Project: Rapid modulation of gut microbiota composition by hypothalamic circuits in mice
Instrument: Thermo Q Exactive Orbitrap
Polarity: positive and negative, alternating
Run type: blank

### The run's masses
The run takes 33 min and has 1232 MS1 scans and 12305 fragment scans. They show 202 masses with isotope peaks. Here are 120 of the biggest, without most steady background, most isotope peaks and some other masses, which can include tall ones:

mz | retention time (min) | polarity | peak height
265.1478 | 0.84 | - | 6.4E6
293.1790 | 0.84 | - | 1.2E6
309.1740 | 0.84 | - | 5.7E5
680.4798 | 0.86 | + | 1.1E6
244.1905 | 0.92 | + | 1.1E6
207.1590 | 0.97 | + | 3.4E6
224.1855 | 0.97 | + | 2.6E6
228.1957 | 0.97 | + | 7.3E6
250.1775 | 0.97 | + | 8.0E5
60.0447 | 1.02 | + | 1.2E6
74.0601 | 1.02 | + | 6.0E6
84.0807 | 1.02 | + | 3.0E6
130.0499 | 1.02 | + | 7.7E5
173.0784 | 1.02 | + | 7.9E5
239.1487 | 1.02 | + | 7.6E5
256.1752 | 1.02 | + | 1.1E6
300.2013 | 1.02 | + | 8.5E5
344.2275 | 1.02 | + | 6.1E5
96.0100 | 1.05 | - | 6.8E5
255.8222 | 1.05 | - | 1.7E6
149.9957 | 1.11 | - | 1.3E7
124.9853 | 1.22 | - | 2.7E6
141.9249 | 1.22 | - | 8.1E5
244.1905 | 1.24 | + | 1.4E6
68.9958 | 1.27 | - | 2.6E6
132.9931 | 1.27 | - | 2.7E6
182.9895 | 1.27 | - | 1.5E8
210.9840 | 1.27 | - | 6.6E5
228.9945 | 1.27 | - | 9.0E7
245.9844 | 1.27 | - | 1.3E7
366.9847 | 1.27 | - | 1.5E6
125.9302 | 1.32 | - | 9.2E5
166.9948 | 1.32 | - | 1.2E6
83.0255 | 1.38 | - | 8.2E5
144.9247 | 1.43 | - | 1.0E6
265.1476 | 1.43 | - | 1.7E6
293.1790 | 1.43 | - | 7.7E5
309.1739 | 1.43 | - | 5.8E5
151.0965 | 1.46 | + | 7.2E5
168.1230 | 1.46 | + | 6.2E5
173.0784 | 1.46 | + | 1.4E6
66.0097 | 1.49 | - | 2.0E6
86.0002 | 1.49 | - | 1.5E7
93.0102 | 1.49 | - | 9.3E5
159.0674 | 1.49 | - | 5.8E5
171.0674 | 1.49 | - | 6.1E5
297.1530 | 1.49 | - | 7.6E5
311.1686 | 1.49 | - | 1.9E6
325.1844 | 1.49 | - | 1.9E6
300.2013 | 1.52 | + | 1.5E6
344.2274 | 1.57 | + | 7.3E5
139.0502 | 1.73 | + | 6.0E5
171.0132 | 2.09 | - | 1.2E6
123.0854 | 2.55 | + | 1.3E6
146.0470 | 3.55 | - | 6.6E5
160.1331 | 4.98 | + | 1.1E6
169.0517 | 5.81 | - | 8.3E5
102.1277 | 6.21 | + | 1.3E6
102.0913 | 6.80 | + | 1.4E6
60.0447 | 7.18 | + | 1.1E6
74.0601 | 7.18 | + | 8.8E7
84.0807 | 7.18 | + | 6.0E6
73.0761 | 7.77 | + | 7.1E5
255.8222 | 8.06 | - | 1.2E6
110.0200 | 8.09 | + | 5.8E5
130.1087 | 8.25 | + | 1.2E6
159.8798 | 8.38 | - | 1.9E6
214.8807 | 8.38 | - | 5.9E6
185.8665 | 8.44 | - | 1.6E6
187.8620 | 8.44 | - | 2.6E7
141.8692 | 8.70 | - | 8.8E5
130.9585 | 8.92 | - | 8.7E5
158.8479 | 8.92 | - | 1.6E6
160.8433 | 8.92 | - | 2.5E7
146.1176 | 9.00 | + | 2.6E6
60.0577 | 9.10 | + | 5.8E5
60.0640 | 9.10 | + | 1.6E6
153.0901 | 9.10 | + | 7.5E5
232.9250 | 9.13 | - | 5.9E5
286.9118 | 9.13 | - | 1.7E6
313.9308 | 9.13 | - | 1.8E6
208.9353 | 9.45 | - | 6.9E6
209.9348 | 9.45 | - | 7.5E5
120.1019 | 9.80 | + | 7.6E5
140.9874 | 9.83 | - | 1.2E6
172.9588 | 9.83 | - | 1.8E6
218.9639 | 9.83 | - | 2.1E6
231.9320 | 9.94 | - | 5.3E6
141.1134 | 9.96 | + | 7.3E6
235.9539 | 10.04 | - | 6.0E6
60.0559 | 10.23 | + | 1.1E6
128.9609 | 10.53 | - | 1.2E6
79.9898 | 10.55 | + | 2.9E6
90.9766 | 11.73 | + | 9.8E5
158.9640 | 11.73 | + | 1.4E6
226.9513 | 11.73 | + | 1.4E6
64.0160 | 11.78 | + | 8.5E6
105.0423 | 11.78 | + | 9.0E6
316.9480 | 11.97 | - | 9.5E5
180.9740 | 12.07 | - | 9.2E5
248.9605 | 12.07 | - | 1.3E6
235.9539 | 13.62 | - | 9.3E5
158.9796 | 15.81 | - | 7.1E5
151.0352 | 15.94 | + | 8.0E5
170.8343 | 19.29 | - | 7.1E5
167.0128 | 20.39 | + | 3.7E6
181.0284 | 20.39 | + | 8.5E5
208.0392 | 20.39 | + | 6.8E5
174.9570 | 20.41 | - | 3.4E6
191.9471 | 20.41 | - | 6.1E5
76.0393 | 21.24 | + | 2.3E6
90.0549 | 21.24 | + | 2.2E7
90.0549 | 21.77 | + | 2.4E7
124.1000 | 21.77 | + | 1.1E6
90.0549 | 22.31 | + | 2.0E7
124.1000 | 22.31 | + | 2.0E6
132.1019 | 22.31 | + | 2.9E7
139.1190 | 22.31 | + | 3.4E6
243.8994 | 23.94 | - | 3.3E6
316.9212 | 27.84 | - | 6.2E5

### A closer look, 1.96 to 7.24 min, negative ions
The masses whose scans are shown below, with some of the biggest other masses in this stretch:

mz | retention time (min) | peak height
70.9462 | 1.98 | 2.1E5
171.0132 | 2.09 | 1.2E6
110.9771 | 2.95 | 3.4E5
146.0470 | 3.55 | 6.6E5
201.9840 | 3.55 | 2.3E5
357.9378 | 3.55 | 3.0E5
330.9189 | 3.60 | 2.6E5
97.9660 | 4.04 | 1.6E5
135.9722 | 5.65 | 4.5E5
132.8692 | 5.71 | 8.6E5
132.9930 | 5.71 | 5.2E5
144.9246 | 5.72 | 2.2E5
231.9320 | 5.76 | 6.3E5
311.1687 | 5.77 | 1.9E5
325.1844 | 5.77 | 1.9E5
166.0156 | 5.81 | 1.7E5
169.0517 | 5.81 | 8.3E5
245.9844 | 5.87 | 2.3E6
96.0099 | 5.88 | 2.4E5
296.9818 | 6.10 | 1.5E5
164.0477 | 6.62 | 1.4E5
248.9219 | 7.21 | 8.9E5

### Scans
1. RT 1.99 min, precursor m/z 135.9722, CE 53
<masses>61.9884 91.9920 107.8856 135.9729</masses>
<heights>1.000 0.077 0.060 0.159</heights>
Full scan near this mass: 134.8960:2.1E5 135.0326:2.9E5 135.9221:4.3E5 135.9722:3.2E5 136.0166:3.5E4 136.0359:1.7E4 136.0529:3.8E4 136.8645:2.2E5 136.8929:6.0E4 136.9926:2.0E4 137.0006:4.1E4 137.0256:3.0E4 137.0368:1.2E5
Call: Likely inorganic or metal-containing ion. A better scan would help confirm this. The spectrum may be mixed.

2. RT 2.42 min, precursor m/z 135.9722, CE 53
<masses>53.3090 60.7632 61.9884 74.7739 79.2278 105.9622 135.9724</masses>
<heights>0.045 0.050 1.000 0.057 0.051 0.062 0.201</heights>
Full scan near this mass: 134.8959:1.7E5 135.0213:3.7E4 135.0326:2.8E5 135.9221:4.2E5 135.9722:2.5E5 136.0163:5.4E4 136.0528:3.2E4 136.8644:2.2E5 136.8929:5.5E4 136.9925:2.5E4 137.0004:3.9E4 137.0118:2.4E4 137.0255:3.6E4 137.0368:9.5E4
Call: Likely inorganic or metal-containing ion. A better scan would help confirm this. The spectrum may be mixed.

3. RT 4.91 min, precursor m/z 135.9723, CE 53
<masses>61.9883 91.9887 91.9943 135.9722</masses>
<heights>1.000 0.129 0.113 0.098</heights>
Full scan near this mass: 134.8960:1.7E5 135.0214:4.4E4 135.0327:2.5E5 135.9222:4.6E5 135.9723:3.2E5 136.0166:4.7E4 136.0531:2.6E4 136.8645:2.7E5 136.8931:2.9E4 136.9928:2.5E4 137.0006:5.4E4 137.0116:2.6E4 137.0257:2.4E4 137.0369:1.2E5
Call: Likely inorganic or metal-containing ion. A better scan would help confirm this. The spectrum may be mixed.

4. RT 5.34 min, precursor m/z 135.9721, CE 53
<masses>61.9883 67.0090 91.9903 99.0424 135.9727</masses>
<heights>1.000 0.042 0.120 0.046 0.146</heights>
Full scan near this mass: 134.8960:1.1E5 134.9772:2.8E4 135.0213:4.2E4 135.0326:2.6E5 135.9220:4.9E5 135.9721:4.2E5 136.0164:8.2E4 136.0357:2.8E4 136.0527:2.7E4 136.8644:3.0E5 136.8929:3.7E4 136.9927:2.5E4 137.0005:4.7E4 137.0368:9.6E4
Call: Likely inorganic or metal-containing ion. A better scan would help confirm this. The spectrum may be mixed.

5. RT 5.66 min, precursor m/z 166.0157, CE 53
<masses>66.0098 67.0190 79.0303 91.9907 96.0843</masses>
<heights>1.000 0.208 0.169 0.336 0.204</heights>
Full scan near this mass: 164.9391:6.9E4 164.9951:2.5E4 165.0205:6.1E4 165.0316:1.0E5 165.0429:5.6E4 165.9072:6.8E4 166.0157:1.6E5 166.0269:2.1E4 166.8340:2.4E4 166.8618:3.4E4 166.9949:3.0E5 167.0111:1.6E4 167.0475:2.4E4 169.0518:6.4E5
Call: Not annotated.

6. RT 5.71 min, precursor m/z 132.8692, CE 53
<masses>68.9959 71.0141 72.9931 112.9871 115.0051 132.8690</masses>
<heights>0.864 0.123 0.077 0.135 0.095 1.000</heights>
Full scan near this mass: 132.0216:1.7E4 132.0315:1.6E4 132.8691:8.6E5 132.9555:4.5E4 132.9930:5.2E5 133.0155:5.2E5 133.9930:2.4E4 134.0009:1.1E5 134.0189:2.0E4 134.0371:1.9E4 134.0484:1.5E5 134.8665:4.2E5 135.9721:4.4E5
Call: No annotation. The spectrum may be mixed.

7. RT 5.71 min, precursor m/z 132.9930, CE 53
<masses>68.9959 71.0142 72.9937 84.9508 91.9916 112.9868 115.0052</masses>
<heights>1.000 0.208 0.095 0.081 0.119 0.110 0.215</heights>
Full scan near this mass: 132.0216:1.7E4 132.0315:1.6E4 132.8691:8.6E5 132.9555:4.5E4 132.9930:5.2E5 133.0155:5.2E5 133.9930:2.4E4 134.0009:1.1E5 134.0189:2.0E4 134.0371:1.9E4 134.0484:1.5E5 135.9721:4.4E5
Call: Tentative composition C7HO3-. A better scan would help confirm this. Much of the strong signal is not assigned to this ion. The spectrum may be mixed.

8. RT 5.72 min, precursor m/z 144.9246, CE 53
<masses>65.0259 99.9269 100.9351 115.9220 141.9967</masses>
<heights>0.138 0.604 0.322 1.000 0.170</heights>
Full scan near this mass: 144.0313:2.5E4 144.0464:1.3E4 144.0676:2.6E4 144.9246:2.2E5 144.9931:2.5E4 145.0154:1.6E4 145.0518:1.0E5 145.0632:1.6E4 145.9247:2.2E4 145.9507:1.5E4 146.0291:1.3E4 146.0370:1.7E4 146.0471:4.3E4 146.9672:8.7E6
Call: Likely inorganic or metal-containing ion.

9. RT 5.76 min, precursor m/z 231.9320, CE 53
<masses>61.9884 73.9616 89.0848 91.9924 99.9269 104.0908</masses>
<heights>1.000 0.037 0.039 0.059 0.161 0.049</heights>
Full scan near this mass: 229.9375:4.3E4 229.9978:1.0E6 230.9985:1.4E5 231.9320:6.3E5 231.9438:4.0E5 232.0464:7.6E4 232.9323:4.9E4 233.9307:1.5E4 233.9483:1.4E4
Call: Likely inorganic or metal-containing ion. A better scan would help confirm this.

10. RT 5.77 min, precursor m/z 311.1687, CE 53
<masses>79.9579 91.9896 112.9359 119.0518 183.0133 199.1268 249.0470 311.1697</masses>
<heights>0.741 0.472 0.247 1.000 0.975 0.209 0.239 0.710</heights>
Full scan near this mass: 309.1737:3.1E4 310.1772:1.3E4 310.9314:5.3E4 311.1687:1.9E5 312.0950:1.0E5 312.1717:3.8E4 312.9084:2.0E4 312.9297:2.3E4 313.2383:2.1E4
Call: Likely formula C17H28O3S ([M-H]-, ion C17H27O3S-). Likely class: Benzene and substituted derivatives. A better scan would help confirm this.
Peak assignments:
183.0133: C8H7O3S-
311.1697: C17H27O3S- precursor
Chance of each structure for C17H28O3S [M-H]-:
C11-LAS, CCCCCCC(CCCC)c1ccc(S(=O)(=O)O)cc1, p=0.10
4-undecan-3-ylbenzenesulfonic acid, CCCCCCCCC(CC)c1ccc(S(=O)(=O)O)cc1, p=0.06
4-undecan-6-ylbenzenesulfonic acid, CCCCCC(CCCCC)c1ccc(S(=O)(=O)O)cc1, p=0.05
4-undecan-4-ylbenzenesulfonic acid, CCCCCCCC(CCC)c1ccc(S(=O)(=O)O)cc1 (in silico), p=0.04
not listed, p=0.75

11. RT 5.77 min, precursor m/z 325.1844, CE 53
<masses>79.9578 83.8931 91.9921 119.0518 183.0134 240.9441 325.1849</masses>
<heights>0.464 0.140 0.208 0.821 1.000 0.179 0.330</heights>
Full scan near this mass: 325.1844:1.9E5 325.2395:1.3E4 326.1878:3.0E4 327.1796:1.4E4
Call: Tentative composition C18H29O3S-. This spectrum alone may not be enough to confirm it.

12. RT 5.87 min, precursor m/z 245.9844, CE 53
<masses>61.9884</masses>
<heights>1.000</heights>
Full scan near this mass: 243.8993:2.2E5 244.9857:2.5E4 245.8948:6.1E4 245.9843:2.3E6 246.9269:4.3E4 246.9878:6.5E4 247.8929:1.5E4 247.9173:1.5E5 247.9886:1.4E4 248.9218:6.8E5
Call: Ranked ion formulas (unconfirmed): C4H9NO7PS-, score 0.14.

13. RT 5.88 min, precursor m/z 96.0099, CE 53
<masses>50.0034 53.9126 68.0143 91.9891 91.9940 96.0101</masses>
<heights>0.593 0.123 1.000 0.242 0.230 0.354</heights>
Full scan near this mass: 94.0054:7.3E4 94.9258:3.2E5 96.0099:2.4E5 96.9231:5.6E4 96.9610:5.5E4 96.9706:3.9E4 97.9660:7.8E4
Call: Precursor loses CO to 68.0143, CH2O2 to 50.0034.

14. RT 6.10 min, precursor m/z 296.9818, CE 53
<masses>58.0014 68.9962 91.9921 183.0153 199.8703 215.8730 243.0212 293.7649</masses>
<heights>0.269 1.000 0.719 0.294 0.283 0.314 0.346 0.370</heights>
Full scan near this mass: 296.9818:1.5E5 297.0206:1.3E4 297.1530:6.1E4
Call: Tentative composition C5H4F6NaO6-. Another ion of the same compound would help confirm this. Much of the strong signal is not assigned to this ion.

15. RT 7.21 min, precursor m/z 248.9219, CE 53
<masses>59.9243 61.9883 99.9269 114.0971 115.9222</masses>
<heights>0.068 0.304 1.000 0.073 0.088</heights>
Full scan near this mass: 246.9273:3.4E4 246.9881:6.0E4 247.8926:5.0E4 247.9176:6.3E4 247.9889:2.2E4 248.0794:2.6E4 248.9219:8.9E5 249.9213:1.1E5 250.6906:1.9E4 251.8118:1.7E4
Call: Likely inorganic or metal-containing ion.

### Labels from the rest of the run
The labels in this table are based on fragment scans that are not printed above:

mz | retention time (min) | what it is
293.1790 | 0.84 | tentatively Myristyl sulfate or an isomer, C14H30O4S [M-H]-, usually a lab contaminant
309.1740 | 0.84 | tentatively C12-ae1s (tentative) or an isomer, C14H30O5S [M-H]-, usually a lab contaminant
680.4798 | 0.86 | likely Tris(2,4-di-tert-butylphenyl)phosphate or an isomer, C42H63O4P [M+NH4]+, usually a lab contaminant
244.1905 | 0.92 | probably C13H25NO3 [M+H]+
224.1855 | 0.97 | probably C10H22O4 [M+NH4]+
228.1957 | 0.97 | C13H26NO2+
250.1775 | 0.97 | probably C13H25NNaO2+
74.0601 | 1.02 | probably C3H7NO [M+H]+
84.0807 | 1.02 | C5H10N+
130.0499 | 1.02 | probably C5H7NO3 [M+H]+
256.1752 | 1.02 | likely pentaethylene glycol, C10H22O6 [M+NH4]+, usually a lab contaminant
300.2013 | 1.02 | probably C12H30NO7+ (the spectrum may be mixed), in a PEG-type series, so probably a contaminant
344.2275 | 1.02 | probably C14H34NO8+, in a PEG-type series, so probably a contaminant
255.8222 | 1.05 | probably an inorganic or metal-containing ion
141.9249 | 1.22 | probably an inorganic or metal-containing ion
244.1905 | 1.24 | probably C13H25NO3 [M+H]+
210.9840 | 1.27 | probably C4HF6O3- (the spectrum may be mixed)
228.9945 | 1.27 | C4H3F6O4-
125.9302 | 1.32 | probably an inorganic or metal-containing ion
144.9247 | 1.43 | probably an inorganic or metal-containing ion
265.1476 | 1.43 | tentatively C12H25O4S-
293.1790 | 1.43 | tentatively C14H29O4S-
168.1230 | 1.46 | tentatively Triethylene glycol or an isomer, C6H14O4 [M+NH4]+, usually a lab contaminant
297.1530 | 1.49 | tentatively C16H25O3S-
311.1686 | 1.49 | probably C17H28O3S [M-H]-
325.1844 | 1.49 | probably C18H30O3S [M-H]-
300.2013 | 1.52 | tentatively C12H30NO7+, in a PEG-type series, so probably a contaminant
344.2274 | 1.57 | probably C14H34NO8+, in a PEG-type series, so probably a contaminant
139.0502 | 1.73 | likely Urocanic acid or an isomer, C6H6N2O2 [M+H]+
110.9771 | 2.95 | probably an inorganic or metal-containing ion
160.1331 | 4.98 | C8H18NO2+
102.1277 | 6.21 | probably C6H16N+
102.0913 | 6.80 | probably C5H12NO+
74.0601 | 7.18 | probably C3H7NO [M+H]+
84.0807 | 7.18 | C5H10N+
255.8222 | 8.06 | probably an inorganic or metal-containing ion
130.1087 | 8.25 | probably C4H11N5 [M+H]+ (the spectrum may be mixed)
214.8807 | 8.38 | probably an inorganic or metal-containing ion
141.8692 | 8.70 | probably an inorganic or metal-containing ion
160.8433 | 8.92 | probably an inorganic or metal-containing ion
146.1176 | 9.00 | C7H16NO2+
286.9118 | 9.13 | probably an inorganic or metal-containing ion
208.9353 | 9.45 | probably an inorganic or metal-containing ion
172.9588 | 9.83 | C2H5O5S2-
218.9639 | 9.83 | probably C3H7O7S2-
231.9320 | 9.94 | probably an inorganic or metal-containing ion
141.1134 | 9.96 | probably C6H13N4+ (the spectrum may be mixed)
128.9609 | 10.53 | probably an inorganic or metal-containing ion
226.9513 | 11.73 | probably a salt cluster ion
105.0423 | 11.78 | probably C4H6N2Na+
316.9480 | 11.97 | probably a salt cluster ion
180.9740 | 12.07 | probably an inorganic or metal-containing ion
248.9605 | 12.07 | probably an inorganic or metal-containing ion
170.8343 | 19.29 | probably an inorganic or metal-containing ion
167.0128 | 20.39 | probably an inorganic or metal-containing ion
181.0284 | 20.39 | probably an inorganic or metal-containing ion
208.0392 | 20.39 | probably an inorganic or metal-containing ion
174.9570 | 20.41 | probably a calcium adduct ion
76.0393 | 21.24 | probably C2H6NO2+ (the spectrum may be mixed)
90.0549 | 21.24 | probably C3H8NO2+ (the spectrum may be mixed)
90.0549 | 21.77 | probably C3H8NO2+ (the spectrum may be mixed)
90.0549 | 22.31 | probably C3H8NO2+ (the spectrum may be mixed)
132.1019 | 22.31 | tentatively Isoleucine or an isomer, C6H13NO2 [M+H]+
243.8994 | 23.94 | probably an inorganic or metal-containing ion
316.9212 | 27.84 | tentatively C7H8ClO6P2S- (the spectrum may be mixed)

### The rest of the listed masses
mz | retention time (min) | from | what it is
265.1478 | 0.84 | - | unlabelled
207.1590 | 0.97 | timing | probably [M+H]+ of the molecule that gives 224.1855 (C10H22O4)
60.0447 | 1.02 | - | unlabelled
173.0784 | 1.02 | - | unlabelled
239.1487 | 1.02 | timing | probably [M+H]+ of the molecule that gives 256.1752 (likely pentaethylene glycol), usually a lab contaminant
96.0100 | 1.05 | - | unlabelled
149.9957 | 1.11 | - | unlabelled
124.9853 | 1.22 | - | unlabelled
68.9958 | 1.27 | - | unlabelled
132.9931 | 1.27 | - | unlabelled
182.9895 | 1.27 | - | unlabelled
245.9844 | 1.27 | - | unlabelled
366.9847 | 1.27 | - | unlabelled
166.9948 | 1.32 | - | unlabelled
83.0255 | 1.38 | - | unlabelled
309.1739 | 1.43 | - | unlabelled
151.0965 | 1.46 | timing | probably [M+H]+ of the molecule that gives 168.1230 (tentatively Triethylene glycol or an isomer), usually a lab contaminant
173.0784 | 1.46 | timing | probably [M+Na]+ of the molecule that gives 168.1230 (tentatively Triethylene glycol or an isomer), usually a lab contaminant
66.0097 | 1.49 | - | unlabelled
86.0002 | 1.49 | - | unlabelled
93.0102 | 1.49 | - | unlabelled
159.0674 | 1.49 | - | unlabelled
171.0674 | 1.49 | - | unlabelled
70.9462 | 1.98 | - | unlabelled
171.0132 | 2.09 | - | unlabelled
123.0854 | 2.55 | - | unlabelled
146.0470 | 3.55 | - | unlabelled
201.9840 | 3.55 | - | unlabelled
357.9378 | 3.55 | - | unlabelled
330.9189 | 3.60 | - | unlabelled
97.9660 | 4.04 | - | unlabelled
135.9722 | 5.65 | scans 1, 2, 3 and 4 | probably an inorganic or metal-containing ion
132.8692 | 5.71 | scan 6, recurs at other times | unlabelled (perhaps background, or a peak's tail)
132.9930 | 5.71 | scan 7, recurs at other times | tentatively C7HO3- (the spectrum may be mixed) (perhaps background, or a peak's tail)
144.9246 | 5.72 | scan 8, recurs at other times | probably an inorganic or metal-containing ion (perhaps background, or a peak's tail)
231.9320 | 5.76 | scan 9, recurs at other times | probably an inorganic or metal-containing ion (perhaps background, or a peak's tail)
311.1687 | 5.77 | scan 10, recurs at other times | probably C17H28O3S [M-H]- (perhaps background, or a peak's tail)
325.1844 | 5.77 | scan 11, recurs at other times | tentatively C18H29O3S- (perhaps background, or a peak's tail)
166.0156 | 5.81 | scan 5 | unlabelled
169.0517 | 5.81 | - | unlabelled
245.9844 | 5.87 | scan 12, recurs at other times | unlabelled (perhaps background, or a peak's tail)
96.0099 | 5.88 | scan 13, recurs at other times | unlabelled (perhaps background, or a peak's tail)
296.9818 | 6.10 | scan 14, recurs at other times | tentatively C5H4F6NaO6- (the spectrum may be mixed) (perhaps background, or a peak's tail)
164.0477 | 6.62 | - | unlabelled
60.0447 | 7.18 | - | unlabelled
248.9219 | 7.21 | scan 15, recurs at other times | probably an inorganic or metal-containing ion (perhaps background, or a peak's tail)
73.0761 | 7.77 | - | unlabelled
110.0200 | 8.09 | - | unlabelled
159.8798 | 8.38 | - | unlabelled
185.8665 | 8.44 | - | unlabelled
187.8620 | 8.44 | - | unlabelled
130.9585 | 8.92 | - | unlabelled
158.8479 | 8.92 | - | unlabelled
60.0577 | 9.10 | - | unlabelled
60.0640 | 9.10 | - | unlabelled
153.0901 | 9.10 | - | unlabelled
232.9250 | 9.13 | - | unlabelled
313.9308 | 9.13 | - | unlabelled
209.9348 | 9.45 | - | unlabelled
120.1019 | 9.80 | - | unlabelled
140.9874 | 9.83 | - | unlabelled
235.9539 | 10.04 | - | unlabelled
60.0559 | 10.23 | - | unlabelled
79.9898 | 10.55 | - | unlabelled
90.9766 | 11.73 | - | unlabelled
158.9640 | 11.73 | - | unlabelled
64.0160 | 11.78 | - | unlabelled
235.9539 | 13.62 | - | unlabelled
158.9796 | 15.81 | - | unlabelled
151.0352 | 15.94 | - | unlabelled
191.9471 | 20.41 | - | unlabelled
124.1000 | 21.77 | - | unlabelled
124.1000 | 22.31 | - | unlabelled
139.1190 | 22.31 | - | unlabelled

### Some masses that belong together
- At 0.97 min, 2 masses probably come from one molecule, C10H22O4: 224.1855 [M+NH4]+ and 207.1590 [M+H]+.
- At 1.02 min, 2 masses probably come from one molecule, likely pentaethylene glycol (C10H22O6), usually a lab contaminant: 256.1752 [M+NH4]+ and 239.1487 [M+H]+.
- At 1.46 min, 3 masses probably come from one molecule, tentatively Triethylene glycol or an isomer (C6H14O4), usually a lab contaminant: 168.1230 [M+NH4]+, 151.0965 [M+H]+ and 173.0784 [M+Na]+.